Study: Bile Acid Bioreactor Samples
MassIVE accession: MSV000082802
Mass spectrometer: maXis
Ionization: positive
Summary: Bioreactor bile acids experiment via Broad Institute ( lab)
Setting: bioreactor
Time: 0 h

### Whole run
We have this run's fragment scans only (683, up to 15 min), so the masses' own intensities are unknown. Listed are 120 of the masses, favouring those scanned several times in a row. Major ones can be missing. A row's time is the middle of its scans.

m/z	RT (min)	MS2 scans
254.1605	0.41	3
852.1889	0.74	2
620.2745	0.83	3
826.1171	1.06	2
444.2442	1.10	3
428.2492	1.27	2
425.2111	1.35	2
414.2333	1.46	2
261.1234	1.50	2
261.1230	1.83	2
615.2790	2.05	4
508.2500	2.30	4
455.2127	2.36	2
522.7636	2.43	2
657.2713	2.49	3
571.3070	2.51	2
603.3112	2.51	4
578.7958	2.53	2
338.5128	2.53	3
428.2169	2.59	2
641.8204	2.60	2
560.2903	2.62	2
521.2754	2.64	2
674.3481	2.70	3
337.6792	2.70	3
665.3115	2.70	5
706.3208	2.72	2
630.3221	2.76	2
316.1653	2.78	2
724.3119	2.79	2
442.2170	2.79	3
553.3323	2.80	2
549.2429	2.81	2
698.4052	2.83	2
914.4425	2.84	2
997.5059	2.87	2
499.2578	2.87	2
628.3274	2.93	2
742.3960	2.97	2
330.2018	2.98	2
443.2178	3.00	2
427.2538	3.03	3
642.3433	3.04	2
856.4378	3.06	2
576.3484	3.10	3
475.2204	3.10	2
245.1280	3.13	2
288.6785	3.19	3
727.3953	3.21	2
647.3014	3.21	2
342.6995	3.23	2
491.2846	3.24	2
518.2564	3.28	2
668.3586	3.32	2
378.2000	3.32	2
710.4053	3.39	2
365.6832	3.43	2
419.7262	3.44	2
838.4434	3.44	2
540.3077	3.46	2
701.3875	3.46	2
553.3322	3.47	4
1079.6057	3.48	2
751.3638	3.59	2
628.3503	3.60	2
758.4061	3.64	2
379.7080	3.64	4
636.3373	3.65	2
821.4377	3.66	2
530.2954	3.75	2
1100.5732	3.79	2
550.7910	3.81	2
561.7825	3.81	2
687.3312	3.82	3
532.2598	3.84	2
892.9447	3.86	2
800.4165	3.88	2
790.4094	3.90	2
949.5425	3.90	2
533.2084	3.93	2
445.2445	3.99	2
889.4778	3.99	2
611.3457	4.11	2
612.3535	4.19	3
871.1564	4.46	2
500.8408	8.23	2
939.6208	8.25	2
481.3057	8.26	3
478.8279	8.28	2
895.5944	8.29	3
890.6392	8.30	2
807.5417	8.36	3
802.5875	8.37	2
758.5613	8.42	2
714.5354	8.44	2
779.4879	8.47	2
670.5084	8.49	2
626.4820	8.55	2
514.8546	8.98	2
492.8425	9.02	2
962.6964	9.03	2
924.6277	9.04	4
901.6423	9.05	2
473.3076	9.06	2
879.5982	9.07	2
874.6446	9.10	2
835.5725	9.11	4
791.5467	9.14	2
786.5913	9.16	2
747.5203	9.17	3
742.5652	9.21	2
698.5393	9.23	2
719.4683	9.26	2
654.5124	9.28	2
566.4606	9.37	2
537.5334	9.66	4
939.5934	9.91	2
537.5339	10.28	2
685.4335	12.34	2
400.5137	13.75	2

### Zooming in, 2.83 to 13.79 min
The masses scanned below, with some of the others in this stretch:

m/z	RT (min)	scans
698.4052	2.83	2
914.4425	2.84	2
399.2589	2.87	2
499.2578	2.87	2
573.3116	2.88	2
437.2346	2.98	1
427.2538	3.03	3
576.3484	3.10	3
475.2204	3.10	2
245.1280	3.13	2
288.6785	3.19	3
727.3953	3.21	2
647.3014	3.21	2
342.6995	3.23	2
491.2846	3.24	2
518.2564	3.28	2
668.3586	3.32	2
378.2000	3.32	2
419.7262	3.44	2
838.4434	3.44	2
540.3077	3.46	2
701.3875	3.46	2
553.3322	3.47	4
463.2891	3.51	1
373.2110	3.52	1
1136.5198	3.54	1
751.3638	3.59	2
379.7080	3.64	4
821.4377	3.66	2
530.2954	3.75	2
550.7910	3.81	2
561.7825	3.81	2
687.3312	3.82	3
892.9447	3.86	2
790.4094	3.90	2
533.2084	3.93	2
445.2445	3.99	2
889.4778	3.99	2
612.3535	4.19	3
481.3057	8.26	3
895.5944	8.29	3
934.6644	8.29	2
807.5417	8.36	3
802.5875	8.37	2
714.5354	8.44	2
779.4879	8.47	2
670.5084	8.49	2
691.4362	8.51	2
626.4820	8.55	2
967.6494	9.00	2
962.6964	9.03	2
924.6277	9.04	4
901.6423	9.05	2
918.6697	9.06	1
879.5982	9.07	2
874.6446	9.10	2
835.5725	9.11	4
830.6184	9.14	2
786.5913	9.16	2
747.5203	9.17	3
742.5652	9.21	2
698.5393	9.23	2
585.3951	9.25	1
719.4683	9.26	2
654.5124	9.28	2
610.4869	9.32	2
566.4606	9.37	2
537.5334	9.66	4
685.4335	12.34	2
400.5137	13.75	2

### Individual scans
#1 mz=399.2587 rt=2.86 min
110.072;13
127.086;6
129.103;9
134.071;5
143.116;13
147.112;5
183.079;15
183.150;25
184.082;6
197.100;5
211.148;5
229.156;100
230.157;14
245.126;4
Ion C19H35N4O5+, likely [M+H]+ of C19H34N4O5; structure open.
Annotated peaks: 110.072 C5H8N3+; 127.086 C6H11N2O+; 129.103 C6H13N2O+; 134.071 C7H8N3+; 147.112 C6H15N2O2+; 183.150 C10H19N2O+; 211.148 C16H19+; 245.126 C9H17N4O4+ (loss of C10H18O)

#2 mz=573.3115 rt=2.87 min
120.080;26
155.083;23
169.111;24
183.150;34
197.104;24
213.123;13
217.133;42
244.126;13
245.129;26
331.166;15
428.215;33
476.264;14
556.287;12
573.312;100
Ion C27H41N8O6+, likely [M+H]+ of C27H40N8O6; structure open. Class: Polypeptides.
Annotated peaks: 120.080 C8H10N+; 155.083 C7H11N2O2+; 183.150 C10H19N2O+; 217.133 C13H17N2O+; 244.126 C5H18N5O6+; 476.264 C22H34N7O5+ (loss of C5H7NO); 556.287 C27H38N7O6+ (loss of NH3); 573.312 C27H41N8O6+ precursor

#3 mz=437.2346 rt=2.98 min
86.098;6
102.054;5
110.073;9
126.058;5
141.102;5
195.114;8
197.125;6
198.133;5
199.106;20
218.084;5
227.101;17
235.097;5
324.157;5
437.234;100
Low-mass fragments fit 102.054 C4H8NO2+, 86.098 C5H12N+. Commonly read as 86.098 (leucine or isoleucine immonium), though other structures fit. No confident formula. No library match.

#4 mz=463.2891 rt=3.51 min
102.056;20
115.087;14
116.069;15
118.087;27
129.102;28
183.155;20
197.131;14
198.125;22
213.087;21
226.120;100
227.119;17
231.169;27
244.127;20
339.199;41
Low-mass fragments fit 118.087 C5H12NO2+, 116.069 C5H10NO2+, 115.087 C5H11N2O+, 102.056 C4H8NO2+. No confident formula. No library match.

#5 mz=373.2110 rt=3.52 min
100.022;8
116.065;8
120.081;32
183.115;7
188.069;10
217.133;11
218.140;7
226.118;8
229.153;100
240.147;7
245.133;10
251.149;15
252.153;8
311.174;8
Low-mass fragments fit 120.081 C8H10N+. Commonly read as 120.081 (phenylalanine immonium), though other structures fit. No confident formula. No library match.

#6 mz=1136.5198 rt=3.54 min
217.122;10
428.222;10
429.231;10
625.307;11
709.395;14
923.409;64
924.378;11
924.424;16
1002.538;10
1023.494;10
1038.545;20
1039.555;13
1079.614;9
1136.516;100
Losses from the precursor: H3PO4 to 1038.545. No confident formula. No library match.

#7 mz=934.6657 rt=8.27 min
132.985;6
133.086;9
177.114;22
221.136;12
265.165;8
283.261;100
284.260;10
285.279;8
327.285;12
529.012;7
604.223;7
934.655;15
Tentative composition C46H96NO17+.
Annotated peaks: 133.086 C6H13O3+; 221.136 C10H21O5+; 265.165 C12H25O6+; 283.261 C18H35O2+; 284.260 C17H34NO2+; 285.279 C18H37O2+

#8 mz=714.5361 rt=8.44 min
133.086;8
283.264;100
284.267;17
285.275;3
[M+NH4]+ of C36H72O12; probably CCCCCCCCCCCCCCCC(=O)OCCOCCOCCOCCOCCOCCOCCOCCOCCOCCO or a near isomer. Class: Fatty Acyls.
Annotated peaks: 133.086 C6H13O3+; 283.264 C18H35O2+

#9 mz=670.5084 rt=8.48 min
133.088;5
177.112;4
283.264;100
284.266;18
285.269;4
[M+NH4]+ of C34H68O11; probably CCCCCCCCCCCCCCCC(=O)OCCOCCOCCOCCOCCOCCOCCOCCOCCO or a near isomer. Class: Fatty Acyls.
Annotated peaks: 177.112 C8H17O4+; 283.264 C18H35O2+

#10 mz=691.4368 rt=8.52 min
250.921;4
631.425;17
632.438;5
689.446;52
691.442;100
Appears at about the same time as scan 9, and together they fit one molecule, C34H68O11, as [M+NH4]+ there and [M+K]+ here. That would make the ion C34H68KO11+.

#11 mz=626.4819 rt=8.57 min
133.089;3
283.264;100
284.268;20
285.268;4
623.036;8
[M+NH4]+ of C32H64O10; a weak lead is CCCCCCCCCCCCCCCC(=O)OCCOCCOCCOCCOCCOCCOCCOCCO or something close to it. Class: Fatty Acyls.
Annotated peaks: 283.264 C18H35O2+

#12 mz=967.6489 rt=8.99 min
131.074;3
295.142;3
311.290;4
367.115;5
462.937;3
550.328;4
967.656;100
Tentative composition C48H96NaO17+. Another ion of the same compound would help confirm this.

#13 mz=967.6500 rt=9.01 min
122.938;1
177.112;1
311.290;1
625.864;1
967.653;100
Composition C48H96NaO17+; not identified further. Another ion of the same compound would help confirm this.

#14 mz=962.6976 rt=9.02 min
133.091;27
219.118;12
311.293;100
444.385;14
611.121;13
Ion C48H100NO17+, likely [M+NH4]+ of C48H96O17; structure open. A better scan would help confirm this.
Annotated peaks: 219.118 C17H15+; 311.293 C20H39O2+; 444.385 C29H50NO2+
Possible structures for C48H96O17 [M+NH4]+ (probability): CCCCCCCCCCCCCCCCCC(=O)OCCOCCOCCOCCOCCOCCOCCOCCOCCOCCOCCOCCOCCOCCOCCO (in silico) (0.16); something else (0.84)

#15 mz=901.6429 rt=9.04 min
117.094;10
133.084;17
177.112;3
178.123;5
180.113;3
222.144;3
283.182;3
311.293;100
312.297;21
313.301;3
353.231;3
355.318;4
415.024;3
Tentative composition C46H93O16+.
Annotated peaks: 133.084 C6H13O3+; 311.293 C20H39O2+
Possible structures for C46H92O16 [M+H]+ (probability): CCCCCCCCCCCCCCCCCC(=O)OCCOCCOCCOCCOCCOCCOCCOCCOCCOCCOCCOCCOCCOCCO (0.49); something else (0.51)

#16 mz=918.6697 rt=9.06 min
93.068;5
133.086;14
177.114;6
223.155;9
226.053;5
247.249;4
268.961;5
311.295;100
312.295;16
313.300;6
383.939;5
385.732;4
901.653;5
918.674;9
[M+NH4]+ of C46H92O16; a weak lead is CCCCCCCCCCCCCCCCCC(=O)OCCOCCOCCOCCOCCOCCOCCOCCOCCOCCOCCOCCOCCOCCO or something close to it.
Annotated peaks: 93.068 C7H9+; 133.086 C6H13O3+; 177.114 C8H17O4+; 223.155 C10H23O5+; 311.295 C20H39O2+; 901.653 C46H93O16+ (loss of NH3); 918.674 C46H96NO16+ precursor

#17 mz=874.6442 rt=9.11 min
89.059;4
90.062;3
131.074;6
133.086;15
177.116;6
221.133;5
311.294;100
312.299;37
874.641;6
Ion C44H92NO15+, likely [M+NH4]+ of C44H88O15; structure open. A better scan would help confirm this.
Annotated peaks: 89.059 C4H9O2+; 133.086 C6H13O3+; 221.133 C17H17+; 311.294 C20H39O2+; 874.641 C44H92NO15+ precursor
Possible structures for C44H88O15 [M+NH4]+ (probability): CCCCCCCCCCCCCCCCCC(=O)OCCOCCOCCOCCOCCOCCOCCOCCOCCOCCOCCOCCOCCO (in silico) (0.16); something else (0.84)

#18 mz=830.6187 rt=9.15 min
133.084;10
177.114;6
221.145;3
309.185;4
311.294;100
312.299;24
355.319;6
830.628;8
[M+NH4]+ of C42H84O14; probably CCCCCCCCCCCCCCCCCC(=O)OCCOCCOCCOCCOCCOCCOCCOCCOCCOCCOCCOCCO or a near isomer. Class: Fatty Acyls.
Annotated peaks: 133.084 C6H13O3+; 311.294 C20H39O2+; 355.319 C22H43O3+; 830.628 C42H88NO14+ precursor

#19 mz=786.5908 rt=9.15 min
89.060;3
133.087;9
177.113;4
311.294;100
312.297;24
[M+NH4]+ of C40H80O13; a weak lead is CCCCCCCCCCCCCCCCCC(=O)OCCOCCOCCOCCOCCOCCOCCOCCOCCOCCOCCO or something close to it. Class: Fatty Acyls.
Annotated peaks: 133.087 C6H13O3+; 177.113 C8H17O4+; 311.294 C20H39O2+

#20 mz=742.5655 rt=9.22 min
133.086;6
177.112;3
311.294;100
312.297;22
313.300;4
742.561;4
[M+NH4]+ of C38H76O12; a weak lead is CCCCCCCCCCCCCCCCCC(=O)OCCOCCOCCOCCOCCOCCOCCOCCOCCOCCO or something close to it. Class: Fatty Acyls.
Annotated peaks: 133.086 C6H13O3+; 311.294 C20H39O2+; 742.561 C38H80NO12+ precursor

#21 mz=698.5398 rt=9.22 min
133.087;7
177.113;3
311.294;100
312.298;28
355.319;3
[M+NH4]+ of C36H72O11; a weak lead is CCCCCCCCCCCCCCCCCC(=O)OCCOCCOCCOCCOCCOCCOCCOCCOCCO or something close to it. Class: Fatty Acyls.
Annotated peaks: 133.087 C6H13O3+; 311.294 C20H39O2+

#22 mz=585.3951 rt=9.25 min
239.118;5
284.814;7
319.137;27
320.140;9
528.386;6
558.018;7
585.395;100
Composition C30H58NaO9+; not identified further. A better scan would help confirm this.

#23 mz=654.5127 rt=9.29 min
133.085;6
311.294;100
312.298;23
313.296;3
[M+NH4]+ of C34H68O10; probably CCCCCCCCCCCCCCCCCC(=O)OCCOCCOCCOCCOCCOCCOCCOCCO or a near isomer. Class: Fatty Acyls.
Annotated peaks: 311.294 C20H39O2+

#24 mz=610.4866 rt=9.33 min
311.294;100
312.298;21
[M+NH4]+ of C32H64O9; a weak lead is CCCCCCCCCCCCCCCCCC(=O)OCCOCCOCCOCCOCCOCCOCCO or something close to it. Class: Fatty Acyls.
Annotated peaks: 311.294 C20H39O2+

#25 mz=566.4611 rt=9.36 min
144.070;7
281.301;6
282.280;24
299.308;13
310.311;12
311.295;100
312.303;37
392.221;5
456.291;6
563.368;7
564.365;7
Tentative composition C30H64NO8+.
Annotated peaks: 282.280 C18H36NO+; 310.311 C20H40NO+; 311.295 C20H39O2+

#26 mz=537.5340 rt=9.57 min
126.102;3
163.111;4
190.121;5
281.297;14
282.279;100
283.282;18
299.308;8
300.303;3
[M+H]+ of C34H68N2O2; a weak lead is N-[2-(hexadecanoylamino)ethyl]hexadecanamide, CCCCCCCCCCCCCCCC(=O)NCCNC(=O)CCCCCCCCCCCCCCC or something close to it. Class: Fatty Acyls.
Annotated peaks: 163.111 C11H15O+; 281.297 C18H37N2+; 282.279 C18H36NO+; 299.308 C18H39N2O+

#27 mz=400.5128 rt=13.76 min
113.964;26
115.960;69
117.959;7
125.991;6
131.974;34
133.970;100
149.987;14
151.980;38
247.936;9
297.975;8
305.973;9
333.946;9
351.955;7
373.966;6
Likely inorganic or metal-containing ion.

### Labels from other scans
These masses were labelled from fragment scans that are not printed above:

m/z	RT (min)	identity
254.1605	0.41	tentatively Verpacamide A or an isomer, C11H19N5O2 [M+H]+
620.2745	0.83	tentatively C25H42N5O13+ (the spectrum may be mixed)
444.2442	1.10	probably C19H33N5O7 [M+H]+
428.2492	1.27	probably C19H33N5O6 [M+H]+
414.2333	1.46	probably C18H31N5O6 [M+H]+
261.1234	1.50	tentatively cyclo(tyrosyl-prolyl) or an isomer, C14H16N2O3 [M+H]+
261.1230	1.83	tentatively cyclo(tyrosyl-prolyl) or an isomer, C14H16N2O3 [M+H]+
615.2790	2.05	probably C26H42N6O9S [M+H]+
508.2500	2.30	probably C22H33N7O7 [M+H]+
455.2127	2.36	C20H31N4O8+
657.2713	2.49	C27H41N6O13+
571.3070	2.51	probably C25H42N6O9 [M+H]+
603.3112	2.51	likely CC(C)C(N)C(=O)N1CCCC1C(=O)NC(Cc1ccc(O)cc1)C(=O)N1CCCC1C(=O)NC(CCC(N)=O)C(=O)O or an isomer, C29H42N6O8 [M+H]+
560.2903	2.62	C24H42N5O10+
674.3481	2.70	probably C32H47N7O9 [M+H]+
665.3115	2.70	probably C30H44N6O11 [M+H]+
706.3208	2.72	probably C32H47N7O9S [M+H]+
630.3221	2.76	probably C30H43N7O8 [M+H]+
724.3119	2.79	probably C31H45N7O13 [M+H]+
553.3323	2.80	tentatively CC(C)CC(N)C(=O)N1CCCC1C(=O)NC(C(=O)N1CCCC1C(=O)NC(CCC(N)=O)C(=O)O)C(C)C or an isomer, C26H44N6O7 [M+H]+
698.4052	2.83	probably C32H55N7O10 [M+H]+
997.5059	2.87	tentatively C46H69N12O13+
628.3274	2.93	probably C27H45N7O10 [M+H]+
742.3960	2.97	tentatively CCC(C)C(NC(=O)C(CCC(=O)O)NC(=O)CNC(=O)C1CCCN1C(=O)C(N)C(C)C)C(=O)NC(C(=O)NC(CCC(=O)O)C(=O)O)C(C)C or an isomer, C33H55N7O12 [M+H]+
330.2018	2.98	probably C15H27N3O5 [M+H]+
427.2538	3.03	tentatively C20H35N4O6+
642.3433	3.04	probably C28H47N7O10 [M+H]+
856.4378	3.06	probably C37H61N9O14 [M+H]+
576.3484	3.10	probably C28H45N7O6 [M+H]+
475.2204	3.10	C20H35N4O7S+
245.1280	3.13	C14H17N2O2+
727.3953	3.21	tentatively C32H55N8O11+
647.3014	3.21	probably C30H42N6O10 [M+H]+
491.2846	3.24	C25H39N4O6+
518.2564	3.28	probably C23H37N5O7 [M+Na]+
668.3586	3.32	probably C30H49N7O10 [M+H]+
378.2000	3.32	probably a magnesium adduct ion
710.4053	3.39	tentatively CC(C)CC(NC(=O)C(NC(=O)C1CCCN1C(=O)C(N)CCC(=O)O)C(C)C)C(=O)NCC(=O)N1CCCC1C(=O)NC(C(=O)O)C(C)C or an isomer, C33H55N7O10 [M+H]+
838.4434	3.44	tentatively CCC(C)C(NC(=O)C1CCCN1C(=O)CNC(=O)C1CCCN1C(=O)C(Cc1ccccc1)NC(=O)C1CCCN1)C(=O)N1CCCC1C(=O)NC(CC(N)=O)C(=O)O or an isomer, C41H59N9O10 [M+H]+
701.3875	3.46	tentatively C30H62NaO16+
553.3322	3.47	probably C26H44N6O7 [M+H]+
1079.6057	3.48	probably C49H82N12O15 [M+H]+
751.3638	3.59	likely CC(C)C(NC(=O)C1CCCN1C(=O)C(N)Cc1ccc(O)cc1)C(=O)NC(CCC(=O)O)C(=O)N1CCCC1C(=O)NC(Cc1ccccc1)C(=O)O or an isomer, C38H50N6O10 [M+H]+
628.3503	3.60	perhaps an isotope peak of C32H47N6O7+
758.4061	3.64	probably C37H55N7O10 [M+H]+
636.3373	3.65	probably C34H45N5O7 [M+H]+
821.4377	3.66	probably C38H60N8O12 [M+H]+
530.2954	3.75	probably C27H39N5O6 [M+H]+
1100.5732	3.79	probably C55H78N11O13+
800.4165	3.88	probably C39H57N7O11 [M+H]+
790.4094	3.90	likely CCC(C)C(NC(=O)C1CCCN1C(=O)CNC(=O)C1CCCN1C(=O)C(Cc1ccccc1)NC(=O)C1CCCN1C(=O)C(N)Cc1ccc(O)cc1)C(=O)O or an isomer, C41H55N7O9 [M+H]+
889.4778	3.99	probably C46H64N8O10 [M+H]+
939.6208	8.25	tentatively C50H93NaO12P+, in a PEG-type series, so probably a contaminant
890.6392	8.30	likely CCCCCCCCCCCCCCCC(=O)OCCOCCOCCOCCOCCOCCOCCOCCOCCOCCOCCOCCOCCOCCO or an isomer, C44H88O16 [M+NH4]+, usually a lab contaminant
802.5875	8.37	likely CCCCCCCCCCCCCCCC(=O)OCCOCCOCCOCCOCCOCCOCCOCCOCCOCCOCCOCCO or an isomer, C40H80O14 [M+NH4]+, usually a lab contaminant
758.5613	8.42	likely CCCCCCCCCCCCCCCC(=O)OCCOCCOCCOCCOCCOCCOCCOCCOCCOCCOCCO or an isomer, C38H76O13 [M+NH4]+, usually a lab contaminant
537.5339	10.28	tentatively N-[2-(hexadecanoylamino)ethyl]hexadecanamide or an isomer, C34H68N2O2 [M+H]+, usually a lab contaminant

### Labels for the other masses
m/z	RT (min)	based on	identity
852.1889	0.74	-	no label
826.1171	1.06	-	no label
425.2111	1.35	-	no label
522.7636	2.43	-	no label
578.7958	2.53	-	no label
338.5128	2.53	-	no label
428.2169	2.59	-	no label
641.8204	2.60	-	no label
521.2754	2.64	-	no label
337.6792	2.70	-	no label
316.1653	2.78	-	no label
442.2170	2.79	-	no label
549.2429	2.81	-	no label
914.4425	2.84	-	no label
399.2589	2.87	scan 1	probably C19H34N4O5 [M+H]+
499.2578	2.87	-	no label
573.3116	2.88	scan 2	probably C27H40N8O6 [M+H]+
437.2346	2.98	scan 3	no label
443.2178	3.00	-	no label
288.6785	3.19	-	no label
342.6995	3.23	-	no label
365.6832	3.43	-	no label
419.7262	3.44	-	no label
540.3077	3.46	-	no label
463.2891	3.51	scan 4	no label
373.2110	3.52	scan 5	no label
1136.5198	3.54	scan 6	no label
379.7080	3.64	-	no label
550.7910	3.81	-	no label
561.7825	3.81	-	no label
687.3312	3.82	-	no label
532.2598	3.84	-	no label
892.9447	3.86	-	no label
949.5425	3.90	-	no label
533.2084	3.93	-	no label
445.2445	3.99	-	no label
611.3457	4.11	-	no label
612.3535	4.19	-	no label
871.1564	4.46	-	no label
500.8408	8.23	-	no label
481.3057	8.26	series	likely an ethoxylated polymer, in a series 44.026 Da apart in neutral mass
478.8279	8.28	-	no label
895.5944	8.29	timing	probably [M+Na]+ of the molecule that gives 890.6392 (C44H88O16), usually a lab contaminant
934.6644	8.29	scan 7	tentatively C46H96NO17+, in a PEG-type series, so probably a contaminant
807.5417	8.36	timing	probably [M+Na]+ of the molecule that gives 802.5875 (C40H80O14), usually a lab contaminant
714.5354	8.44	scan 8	likely CCCCCCCCCCCCCCCC(=O)OCCOCCOCCOCCOCCOCCOCCOCCOCCOCCO or an isomer, C36H72O12 [M+NH4]+, usually a lab contaminant
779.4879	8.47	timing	probably [M+K]+ of the molecule that gives 758.5613 (C38H76O13), usually a lab contaminant
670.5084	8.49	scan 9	likely CCCCCCCCCCCCCCCC(=O)OCCOCCOCCOCCOCCOCCOCCOCCOCCO or an isomer, C34H68O11 [M+NH4]+, usually a lab contaminant
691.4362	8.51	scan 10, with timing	probably [M+K]+ of the molecule that gives 670.5084 (C34H68O11), usually a lab contaminant
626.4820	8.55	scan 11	tentatively CCCCCCCCCCCCCCCC(=O)OCCOCCOCCOCCOCCOCCOCCOCCO or an isomer, C32H64O10 [M+NH4]+, usually a lab contaminant
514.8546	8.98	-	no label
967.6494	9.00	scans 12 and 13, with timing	probably [M+Na]+ of the molecule that gives 962.6964 (C48H96O17), in a PEG-type series, so probably a contaminant
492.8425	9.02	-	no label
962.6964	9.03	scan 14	probably C48H96O17 [M+NH4]+, in a PEG-type series, so probably a contaminant
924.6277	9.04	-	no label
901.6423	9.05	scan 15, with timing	probably [M+H]+ of the molecule that gives 918.6697 (C46H92O16), usually a lab contaminant
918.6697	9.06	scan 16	tentatively CCCCCCCCCCCCCCCCCC(=O)OCCOCCOCCOCCOCCOCCOCCOCCOCCOCCOCCOCCOCCOCCO or an isomer, C46H92O16 [M+NH4]+, usually a lab contaminant
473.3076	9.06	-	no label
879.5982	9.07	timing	probably [M+Na]+ of the molecule that gives 874.6446 (C44H88O15), in a PEG-type series, so probably a contaminant
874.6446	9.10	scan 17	probably C44H88O15 [M+NH4]+, in a PEG-type series, so probably a contaminant
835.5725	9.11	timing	probably [M+Na]+ of the molecule that gives 830.6184 (C42H84O14), usually a lab contaminant
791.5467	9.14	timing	probably [M+Na]+ of the molecule that gives 786.5913 (C40H80O13), usually a lab contaminant
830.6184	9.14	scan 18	likely CCCCCCCCCCCCCCCCCC(=O)OCCOCCOCCOCCOCCOCCOCCOCCOCCOCCOCCOCCO or an isomer, C42H84O14 [M+NH4]+, usually a lab contaminant
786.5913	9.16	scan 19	tentatively CCCCCCCCCCCCCCCCCC(=O)OCCOCCOCCOCCOCCOCCOCCOCCOCCOCCOCCO or an isomer, C40H80O13 [M+NH4]+, usually a lab contaminant
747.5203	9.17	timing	probably [M+Na]+ of the molecule that gives 742.5652 (C38H76O12), usually a lab contaminant
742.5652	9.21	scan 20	tentatively CCCCCCCCCCCCCCCCCC(=O)OCCOCCOCCOCCOCCOCCOCCOCCOCCOCCO or an isomer, C38H76O12 [M+NH4]+, usually a lab contaminant
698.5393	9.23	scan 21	tentatively CCCCCCCCCCCCCCCCCC(=O)OCCOCCOCCOCCOCCOCCOCCOCCOCCO or an isomer, C36H72O11 [M+NH4]+, usually a lab contaminant
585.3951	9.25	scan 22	probably C30H58NaO9+
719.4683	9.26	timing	probably [M+K]+ of the molecule that gives 698.5393 (C36H72O11), usually a lab contaminant
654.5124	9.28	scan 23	likely CCCCCCCCCCCCCCCCCC(=O)OCCOCCOCCOCCOCCOCCOCCOCCO or an isomer, C34H68O10 [M+NH4]+, usually a lab contaminant
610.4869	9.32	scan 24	tentatively CCCCCCCCCCCCCCCCCC(=O)OCCOCCOCCOCCOCCOCCOCCO or an isomer, C32H64O9 [M+NH4]+, usually a lab contaminant
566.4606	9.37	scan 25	tentatively C30H64NO8+, in a PEG-type series, so probably a contaminant
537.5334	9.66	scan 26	tentatively N-[2-(hexadecanoylamino)ethyl]hexadecanamide or an isomer, C34H68N2O2 [M+H]+, usually a lab contaminant
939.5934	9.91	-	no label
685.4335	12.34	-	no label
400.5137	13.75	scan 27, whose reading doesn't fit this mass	no label

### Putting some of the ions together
- At 8.30 min, 2 masses probably come from one molecule, likely CCCCCCCCCCCCCCCC(=O)OCCOCCOCCOCCOCCOCCOCCOCCOCCOCCOCCOCCOCCOCCO or an isomer (C44H88O16), usually a lab contaminant: 890.6392 [M+NH4]+ and 895.5944 [M+Na]+.
- At 8.37 min, 2 masses probably come from one molecule, likely CCCCCCCCCCCCCCCC(=O)OCCOCCOCCOCCOCCOCCOCCOCCOCCOCCOCCOCCO or an isomer (C40H80O14), usually a lab contaminant: 802.5875 [M+NH4]+ and 807.5417 [M+Na]+.
- At 8.42 min, 2 masses probably come from one molecule, likely CCCCCCCCCCCCCCCC(=O)OCCOCCOCCOCCOCCOCCOCCOCCOCCOCCOCCO or an isomer (C38H76O13), usually a lab contaminant: 758.5613 [M+NH4]+ and 779.4879 [M+K]+.
- At 8.49 min, 2 masses probably come from one molecule, likely CCCCCCCCCCCCCCCC(=O)OCCOCCOCCOCCOCCOCCOCCOCCOCCO or an isomer (C34H68O11), usually a lab contaminant: 670.5084 [M+NH4]+ and 691.4362 [M+K]+.
- At 9.03 min, 2 masses probably come from one molecule, C48H96O17, in a PEG-type series, so probably a contaminant: 962.6964 [M+NH4]+ and 967.6494 [M+Na]+.
- At 9.06 min, 2 masses probably come from one molecule, tentatively CCCCCCCCCCCCCCCCCC(=O)OCCOCCOCCOCCOCCOCCOCCOCCOCCOCCOCCOCCOCCOCCO or an isomer (C46H92O16), usually a lab contaminant: 918.6697 [M+NH4]+ and 901.6423 [M+H]+.
- At 9.10 min, 2 masses probably come from one molecule, C44H88O15, in a PEG-type series, so probably a contaminant: 874.6446 [M+NH4]+ and 879.5982 [M+Na]+.
- At 9.14 min, 2 masses probably come from one molecule, likely CCCCCCCCCCCCCCCCCC(=O)OCCOCCOCCOCCOCCOCCOCCOCCOCCOCCOCCOCCO or an isomer (C42H84O14), usually a lab contaminant: 830.6184 [M+NH4]+ and 835.5725 [M+Na]+.
- At 9.16 min, 2 masses probably come from one molecule, tentatively CCCCCCCCCCCCCCCCCC(=O)OCCOCCOCCOCCOCCOCCOCCOCCOCCOCCOCCO or an isomer (C40H80O13), usually a lab contaminant: 786.5913 [M+NH4]+ and 791.5467 [M+Na]+.
- At 9.21 min, 2 masses probably come from one molecule, tentatively CCCCCCCCCCCCCCCCCC(=O)OCCOCCOCCOCCOCCOCCOCCOCCOCCOCCO or an isomer (C38H76O12), usually a lab contaminant: 742.5652 [M+NH4]+ and 747.5203 [M+Na]+.
- At 9.23 min, 2 masses probably come from one molecule, tentatively CCCCCCCCCCCCCCCCCC(=O)OCCOCCOCCOCCOCCOCCOCCOCCOCCO or an isomer (C36H72O11), usually a lab contaminant: 698.5393 [M+NH4]+ and 719.4683 [M+K]+.